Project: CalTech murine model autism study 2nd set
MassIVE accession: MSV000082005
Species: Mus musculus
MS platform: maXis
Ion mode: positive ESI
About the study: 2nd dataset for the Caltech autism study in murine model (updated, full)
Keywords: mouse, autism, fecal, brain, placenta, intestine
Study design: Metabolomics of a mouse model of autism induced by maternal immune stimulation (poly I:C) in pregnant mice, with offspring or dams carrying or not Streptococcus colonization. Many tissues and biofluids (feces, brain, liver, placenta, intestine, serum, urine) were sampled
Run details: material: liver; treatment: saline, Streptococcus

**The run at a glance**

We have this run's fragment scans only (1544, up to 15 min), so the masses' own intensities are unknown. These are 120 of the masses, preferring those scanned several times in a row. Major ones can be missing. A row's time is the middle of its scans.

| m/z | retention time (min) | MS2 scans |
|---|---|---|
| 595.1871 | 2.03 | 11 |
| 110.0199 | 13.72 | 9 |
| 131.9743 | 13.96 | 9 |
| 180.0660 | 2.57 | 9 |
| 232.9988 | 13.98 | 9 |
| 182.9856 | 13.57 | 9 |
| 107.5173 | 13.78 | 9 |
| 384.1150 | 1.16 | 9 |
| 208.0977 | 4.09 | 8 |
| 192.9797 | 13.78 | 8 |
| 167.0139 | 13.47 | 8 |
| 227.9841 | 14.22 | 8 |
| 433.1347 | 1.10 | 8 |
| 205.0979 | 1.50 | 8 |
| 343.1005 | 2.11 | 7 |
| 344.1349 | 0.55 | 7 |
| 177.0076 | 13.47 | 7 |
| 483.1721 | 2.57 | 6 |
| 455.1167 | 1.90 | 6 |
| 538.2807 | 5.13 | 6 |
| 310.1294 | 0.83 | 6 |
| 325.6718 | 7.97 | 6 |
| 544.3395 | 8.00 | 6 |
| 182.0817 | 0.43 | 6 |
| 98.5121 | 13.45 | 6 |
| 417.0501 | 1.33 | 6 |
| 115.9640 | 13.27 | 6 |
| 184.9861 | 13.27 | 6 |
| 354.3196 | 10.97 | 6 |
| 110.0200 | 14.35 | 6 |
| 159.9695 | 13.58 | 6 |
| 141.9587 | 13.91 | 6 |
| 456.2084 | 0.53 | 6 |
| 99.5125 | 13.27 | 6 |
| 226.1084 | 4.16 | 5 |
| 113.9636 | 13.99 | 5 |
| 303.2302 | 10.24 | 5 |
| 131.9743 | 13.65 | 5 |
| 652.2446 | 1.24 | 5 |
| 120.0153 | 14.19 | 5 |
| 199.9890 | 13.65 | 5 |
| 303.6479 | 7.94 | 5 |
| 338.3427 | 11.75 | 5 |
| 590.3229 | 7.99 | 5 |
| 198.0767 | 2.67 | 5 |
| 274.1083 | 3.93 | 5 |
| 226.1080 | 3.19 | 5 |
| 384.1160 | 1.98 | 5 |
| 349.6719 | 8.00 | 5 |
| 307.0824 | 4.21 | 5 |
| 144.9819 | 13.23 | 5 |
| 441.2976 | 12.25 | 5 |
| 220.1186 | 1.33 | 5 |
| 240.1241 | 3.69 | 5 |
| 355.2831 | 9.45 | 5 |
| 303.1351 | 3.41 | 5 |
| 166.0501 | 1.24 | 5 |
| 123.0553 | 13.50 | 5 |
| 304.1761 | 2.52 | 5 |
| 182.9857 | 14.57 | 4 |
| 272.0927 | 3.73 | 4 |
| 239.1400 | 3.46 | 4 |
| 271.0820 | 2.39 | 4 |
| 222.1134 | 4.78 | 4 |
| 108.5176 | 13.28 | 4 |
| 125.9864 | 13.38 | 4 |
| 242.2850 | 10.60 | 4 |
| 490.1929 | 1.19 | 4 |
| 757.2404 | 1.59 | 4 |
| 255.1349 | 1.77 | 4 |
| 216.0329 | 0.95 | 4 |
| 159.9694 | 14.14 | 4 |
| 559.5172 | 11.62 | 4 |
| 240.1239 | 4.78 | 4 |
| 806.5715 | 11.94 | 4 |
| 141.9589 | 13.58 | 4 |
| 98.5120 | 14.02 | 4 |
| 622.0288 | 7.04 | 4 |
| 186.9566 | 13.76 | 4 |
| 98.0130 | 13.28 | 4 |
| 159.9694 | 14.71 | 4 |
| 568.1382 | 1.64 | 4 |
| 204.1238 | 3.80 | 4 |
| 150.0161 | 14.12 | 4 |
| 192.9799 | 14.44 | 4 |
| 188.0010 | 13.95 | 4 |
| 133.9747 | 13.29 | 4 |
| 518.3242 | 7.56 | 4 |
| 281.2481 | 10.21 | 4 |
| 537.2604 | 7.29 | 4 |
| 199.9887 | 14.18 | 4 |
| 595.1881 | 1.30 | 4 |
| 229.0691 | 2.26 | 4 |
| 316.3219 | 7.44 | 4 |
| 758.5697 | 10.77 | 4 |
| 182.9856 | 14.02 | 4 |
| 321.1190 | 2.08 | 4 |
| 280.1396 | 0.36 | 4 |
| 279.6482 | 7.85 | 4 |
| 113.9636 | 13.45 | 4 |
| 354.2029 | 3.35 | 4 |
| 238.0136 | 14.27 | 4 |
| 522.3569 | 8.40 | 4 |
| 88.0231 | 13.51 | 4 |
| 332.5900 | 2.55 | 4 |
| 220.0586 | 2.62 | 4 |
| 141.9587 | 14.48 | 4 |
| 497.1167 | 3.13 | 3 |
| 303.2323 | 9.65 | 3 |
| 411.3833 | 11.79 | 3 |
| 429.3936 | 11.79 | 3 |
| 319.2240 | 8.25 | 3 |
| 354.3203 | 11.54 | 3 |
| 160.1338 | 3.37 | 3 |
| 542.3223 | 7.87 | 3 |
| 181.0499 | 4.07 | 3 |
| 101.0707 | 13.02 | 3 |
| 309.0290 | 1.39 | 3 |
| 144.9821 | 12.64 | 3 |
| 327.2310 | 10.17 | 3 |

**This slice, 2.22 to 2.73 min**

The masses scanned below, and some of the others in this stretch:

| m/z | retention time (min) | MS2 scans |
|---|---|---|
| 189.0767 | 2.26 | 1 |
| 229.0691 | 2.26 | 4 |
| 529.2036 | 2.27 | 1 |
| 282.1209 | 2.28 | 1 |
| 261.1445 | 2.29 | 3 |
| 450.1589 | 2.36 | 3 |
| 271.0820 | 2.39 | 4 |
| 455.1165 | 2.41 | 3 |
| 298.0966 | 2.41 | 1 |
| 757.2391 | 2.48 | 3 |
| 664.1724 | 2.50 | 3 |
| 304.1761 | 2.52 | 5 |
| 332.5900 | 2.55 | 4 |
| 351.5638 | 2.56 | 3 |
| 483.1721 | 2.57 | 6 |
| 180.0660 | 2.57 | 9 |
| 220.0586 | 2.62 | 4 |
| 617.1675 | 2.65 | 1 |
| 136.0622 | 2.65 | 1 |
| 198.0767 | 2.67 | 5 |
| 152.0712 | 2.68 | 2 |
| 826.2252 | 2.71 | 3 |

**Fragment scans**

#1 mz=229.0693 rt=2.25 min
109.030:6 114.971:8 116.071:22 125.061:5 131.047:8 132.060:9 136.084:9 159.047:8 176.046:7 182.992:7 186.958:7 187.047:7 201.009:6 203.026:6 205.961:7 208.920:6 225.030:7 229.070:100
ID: No annotation.

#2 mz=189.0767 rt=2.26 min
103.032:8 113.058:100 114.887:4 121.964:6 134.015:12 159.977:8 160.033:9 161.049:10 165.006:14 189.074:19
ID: Formula candidates: C9H9N4O+, score 0.27.

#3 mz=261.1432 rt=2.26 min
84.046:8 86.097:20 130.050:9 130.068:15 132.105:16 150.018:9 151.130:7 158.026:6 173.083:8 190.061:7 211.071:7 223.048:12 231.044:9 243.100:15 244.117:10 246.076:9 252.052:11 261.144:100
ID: [M+H]+ of C11H20N2O5; a weak lead is gamma-Glutamylleucine, CC(C)CC(NC(=O)CCC(N)C(=O)O)C(=O)O or something close to it.

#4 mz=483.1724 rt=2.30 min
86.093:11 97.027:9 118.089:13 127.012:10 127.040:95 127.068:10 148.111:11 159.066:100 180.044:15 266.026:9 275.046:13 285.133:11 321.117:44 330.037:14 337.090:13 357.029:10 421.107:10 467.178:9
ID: Likely formula C19H30O14 ([M+H]+, ion C19H31O14+). This scan alone may not settle the call. Estimated probability 0.80.
Peak assignments: 127.040 = C6H7O3+; 159.066 = C7H11O4+; 285.133 = C14H21O6+; 321.117 = C13H21O9+; 337.090 = C16H17O8+; 357.029 = C10H13O14+

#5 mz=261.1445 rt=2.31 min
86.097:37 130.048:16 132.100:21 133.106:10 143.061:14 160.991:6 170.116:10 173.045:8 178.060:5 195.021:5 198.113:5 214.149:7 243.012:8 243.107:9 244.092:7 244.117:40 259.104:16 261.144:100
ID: [M+H]+ of C11H20N2O5; a weak lead is gamma-Glutamylleucine, CC(C)CC(NC(=O)CCC(N)C(=O)O)C(=O)O or something close to it.

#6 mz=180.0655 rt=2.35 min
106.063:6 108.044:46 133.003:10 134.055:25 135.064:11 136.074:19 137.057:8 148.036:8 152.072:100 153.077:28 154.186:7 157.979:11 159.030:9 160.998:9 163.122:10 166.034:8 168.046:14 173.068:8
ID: Formula candidates: C9H10NO3+, score 0.31. Precursor loses CO to 152.072. Low-mass fragments fit 152.072 C8H10NO2+.

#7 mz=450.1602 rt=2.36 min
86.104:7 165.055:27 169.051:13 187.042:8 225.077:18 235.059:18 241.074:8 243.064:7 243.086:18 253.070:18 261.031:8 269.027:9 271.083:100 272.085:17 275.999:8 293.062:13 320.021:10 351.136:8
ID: Likely formula C18H24O12 ([M+NH4]+, ion C18H28NO12+). This scan alone may not settle the call. Estimated probability 0.77.
Peak assignments: 165.055 = C9H9O3+; 169.051 = C8H9O4+; 225.077 = C11H13O5+; 243.064 = C14H11O4+; 243.086 = C11H15O6+; 253.070 = C12H13O6+; 271.083 = C12H15O7+; 275.999 = C8H6NO10+

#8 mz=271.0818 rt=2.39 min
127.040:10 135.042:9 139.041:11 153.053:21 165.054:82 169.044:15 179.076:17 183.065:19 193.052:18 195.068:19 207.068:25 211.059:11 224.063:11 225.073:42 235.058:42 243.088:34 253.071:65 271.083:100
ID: The ion is C12H15O7+. This scan alone may not settle the call.

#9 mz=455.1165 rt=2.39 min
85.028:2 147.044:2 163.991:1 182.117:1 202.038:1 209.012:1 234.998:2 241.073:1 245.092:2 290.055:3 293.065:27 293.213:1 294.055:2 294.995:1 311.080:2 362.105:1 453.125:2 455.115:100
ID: Comes out with scan 7, and together they fit one molecule, C18H24O12, as [M+NH4]+ there and [M+Na]+ here. That would make the ion C18H24NaO12+.
Candidates for C18H24O12 [M+Na]+, with the chance of each: Griselinoside, COC(=O)C1=COC(OC2OC(CO)C(O)C(O)C2O)C2C(C(=O)OC)CC(=O)C12 (0.29); COC(=O)C1=COC(OC2OC(CO)C(O)C(O)C2O)C2CCC(=O)C12C(=O)OC (0.04); other (0.67)
Peak assignments: 85.028 = C4H5O2+; 147.044 = C9H7O2+; 293.065 = C12H14NaO7+; 294.995 = C8H7O12+; 455.115 = C18H24NaO12+ precursor

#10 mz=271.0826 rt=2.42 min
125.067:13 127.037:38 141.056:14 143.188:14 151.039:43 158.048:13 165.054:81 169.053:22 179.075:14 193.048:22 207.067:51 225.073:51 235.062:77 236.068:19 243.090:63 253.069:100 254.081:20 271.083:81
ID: Ion formula probably C12H15O7+.

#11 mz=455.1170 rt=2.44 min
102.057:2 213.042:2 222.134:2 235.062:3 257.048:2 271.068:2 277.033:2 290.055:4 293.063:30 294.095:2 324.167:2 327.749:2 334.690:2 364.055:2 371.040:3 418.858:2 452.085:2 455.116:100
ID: Comes out with scan 7, and together they fit one molecule, C18H24O12, as [M+NH4]+ there and [M+Na]+ here. The ion is then C18H24NaO12+.
Candidates for C18H24O12 [M+Na]+, with the chance of each: Griselinoside, COC(=O)C1=COC(OC2OC(CO)C(O)C(O)C2O)C2C(C(=O)OC)CC(=O)C12 (0.14); Asperulosidic acid, CC(=O)OCC1=CC(O)C2C(C(=O)O)=COC(OC3OC(CO)C(O)C(O)C3O)C12 (0.03); other (0.83)
Peak assignments: 235.062 = C12H11O5+; 271.068 = C8H15O10+; 277.033 = C11H10NaO7+; 293.063 = C12H14NaO7+

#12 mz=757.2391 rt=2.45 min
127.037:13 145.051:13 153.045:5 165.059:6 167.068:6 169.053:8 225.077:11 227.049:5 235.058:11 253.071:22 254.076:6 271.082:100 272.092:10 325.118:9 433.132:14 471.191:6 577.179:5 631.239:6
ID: Ion formula probably C28H46NaO22+. Estimated probability 0.58.
Peak assignments: 127.037 = C4H8NaO3+; 167.068 = C7H12NaO3+; 225.077 = C11H13O5+; 235.058 = C10H12NaO5+; 253.071 = C12H13O6+; 271.082 = C12H15O7+; 433.132 = C16H26NaO12+; 577.179 = C22H34NaO16+

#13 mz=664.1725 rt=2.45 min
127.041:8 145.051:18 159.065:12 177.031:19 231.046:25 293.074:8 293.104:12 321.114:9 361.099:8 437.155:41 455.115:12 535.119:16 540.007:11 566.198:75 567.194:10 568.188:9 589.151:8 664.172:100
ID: Precursor loses H3PO4 to 566.198.

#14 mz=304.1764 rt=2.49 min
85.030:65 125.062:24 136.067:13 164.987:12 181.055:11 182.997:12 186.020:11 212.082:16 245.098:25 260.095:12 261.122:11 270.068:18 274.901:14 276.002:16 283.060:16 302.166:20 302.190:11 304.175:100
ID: Ion formula probably C14H26NO6+. Much of the strong signal is not assigned to this ion.

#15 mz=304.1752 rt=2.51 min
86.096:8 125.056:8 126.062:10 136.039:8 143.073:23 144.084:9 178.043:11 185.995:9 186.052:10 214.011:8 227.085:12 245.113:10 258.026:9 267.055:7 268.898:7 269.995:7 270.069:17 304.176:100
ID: Ion formula probably C14H26NO6+. This scan alone may not settle the call.

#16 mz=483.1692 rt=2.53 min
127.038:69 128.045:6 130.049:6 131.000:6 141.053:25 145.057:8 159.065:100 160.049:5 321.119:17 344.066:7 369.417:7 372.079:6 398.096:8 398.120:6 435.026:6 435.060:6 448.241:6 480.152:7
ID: Likely formula C19H30O14 ([M+H]+, ion C19H31O14+). This scan alone may not settle the call. Estimated probability 0.75.
Peak assignments: 127.038 = C6H7O3+; 159.065 = C7H11O4+; 321.119 = C13H21O9+

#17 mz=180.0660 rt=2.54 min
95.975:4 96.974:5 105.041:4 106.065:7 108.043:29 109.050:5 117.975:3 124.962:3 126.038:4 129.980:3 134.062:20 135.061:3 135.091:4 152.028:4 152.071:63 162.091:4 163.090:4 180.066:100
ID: The ion is C9H10NO3+. This scan alone may not settle the call. Estimated probability 0.98.
Peak assignments: 106.065 = C7H8N+ (loss of C2H2O3); 152.071 = C8H10NO2+ (loss of CO); 180.066 = C9H10NO3+ precursor

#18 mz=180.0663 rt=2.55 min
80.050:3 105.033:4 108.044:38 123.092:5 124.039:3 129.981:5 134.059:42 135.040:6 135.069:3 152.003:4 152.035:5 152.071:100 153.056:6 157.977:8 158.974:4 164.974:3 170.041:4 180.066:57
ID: Likely formula C9H9NO3 ([M+H]+, ion C9H10NO3+). Estimated probability 0.86.
Peak assignments: 105.033 = C7H5O+ (loss of C2H5NO2); 108.044 = C6H6NO+ (loss of C3H4O2); 134.059 = C8H8NO+ (loss of CH2O2); 152.035 = C7H6NO3+ (loss of C2H4); 152.071 = C8H10NO2+ (loss of CO); 180.066 = C9H10NO3+ precursor

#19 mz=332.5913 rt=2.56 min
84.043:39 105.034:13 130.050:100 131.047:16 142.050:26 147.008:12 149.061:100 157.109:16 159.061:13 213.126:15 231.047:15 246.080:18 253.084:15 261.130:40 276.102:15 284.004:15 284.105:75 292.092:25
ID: Low-mass fragments fit 130.050 C5H8NO3+.

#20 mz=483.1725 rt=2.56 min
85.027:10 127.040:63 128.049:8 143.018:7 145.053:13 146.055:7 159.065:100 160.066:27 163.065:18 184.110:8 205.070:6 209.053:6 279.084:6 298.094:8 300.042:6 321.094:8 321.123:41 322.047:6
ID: Likely formula C19H30O14 ([M+H]+, ion C19H31O14+). This scan alone may not settle the call. Estimated probability 0.82.
Peak assignments: 127.040 = C6H7O3+; 159.065 = C7H11O4+; 205.070 = C8H13O6+

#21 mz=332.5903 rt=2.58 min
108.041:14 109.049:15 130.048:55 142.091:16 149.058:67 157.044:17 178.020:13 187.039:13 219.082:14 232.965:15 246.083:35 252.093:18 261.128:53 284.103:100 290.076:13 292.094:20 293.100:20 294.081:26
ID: Unknown.

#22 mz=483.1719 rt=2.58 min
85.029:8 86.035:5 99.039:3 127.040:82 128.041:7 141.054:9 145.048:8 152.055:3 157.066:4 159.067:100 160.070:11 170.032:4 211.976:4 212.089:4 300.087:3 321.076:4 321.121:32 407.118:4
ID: Likely formula C19H30O14 ([M+H]+, ion C19H31O14+). Estimated probability 0.85.
Peak assignments: 85.029 = C4H5O2+; 127.040 = C6H7O3+; 141.054 = C7H9O3+; 157.066 = C11H9O+; 159.067 = C7H11O4+; 321.121 = C13H21O9+

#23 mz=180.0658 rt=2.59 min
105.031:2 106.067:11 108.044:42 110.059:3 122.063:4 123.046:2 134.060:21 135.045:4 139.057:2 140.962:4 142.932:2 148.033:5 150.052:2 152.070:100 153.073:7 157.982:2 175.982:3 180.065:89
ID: Likely formula C9H9NO3 ([M+H]+, ion C9H10NO3+). This scan alone may not settle the call. Estimated probability 0.84.
Peak assignments: 108.044 = C6H6NO+ (loss of C3H4O2); 134.060 = C8H8NO+ (loss of CH2O2); 135.045 = C8H7O2+ (loss of CH3NO); 152.070 = C8H10NO2+ (loss of CO); 180.065 = C9H10NO3+ precursor

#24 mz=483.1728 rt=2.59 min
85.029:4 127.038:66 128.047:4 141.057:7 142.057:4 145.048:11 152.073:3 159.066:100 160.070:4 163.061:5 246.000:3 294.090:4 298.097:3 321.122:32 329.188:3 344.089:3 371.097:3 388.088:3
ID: Likely formula C19H30O14 ([M+H]+, ion C19H31O14+). Estimated probability 0.85.
Peak assignments: 127.038 = C6H7O3+; 159.066 = C7H11O4+; 163.061 = C6H11O5+

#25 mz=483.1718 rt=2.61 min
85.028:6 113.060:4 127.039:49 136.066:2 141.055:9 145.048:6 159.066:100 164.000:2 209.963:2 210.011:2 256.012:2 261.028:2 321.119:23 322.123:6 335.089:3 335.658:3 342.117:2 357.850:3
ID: Likely formula C19H30O14 ([M+H]+, ion C19H31O14+). Estimated probability 0.85.
Peak assignments: 85.028 = C4H5O2+; 127.039 = C6H7O3+; 141.055 = C7H9O3+; 159.066 = C7H11O4+; 321.119 = C13H21O9+

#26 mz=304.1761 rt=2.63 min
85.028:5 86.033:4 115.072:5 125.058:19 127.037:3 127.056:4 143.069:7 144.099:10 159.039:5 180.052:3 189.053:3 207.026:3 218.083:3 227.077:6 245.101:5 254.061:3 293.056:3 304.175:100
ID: Ion formula probably C14H26NO6+.

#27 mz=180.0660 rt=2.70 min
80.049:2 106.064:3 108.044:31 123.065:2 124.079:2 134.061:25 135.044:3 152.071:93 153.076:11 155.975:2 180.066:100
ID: Likely formula C9H9NO3 ([M+H]+, ion C9H10NO3+). Estimated probability 0.87.
Peak assignments: 108.044 = C6H6NO+ (loss of C3H4O2); 134.061 = C8H8NO+ (loss of CH2O2); 152.071 = C8H10NO2+ (loss of CO); 180.066 = C9H10NO3+ precursor

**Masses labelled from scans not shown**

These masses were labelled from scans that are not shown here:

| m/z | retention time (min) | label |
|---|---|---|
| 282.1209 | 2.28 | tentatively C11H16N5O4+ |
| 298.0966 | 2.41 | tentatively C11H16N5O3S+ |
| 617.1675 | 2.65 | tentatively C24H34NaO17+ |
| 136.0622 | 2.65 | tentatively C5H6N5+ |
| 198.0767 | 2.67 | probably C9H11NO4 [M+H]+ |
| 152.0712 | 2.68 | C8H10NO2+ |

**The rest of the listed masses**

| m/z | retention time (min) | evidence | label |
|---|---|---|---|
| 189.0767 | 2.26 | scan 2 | unassigned |
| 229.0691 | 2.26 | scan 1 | unassigned |
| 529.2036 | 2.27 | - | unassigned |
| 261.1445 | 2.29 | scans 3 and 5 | tentatively gamma-Glutamylleucine or an isomer, C11H20N2O5 [M+H]+ |
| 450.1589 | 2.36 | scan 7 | probably C18H24O12 [M+NH4]+ |
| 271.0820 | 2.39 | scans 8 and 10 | probably C12H15O7+ |
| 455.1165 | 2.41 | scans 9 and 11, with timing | probably [M+Na]+ of the molecule that gives 450.1589 (C18H24O12) |
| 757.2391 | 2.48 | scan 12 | tentatively C28H46NaO22+ |
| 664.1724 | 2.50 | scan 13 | unassigned |
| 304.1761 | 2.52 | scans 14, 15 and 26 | tentatively C14H26NO6+ (the spectrum may be mixed) |
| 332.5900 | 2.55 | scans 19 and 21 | unassigned |
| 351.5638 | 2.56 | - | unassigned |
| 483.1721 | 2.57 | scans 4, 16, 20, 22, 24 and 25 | probably C19H30O14 [M+H]+ |
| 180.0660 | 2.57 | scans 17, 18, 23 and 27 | probably C9H9NO3 [M+H]+ |
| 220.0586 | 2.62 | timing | probably [M+Na]+ of the molecule that gives 198.0767 (C9H11NO4) |
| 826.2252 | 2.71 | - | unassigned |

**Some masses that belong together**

- At 2.36 min, 2 masses probably come from one molecule, C18H24O12: 450.1589 [M+NH4]+ and 455.1165 [M+Na]+.
- At 2.67 min, 2 masses probably come from one molecule, C9H11NO4: 198.0767 [M+H]+ and 220.0586 [M+Na]+.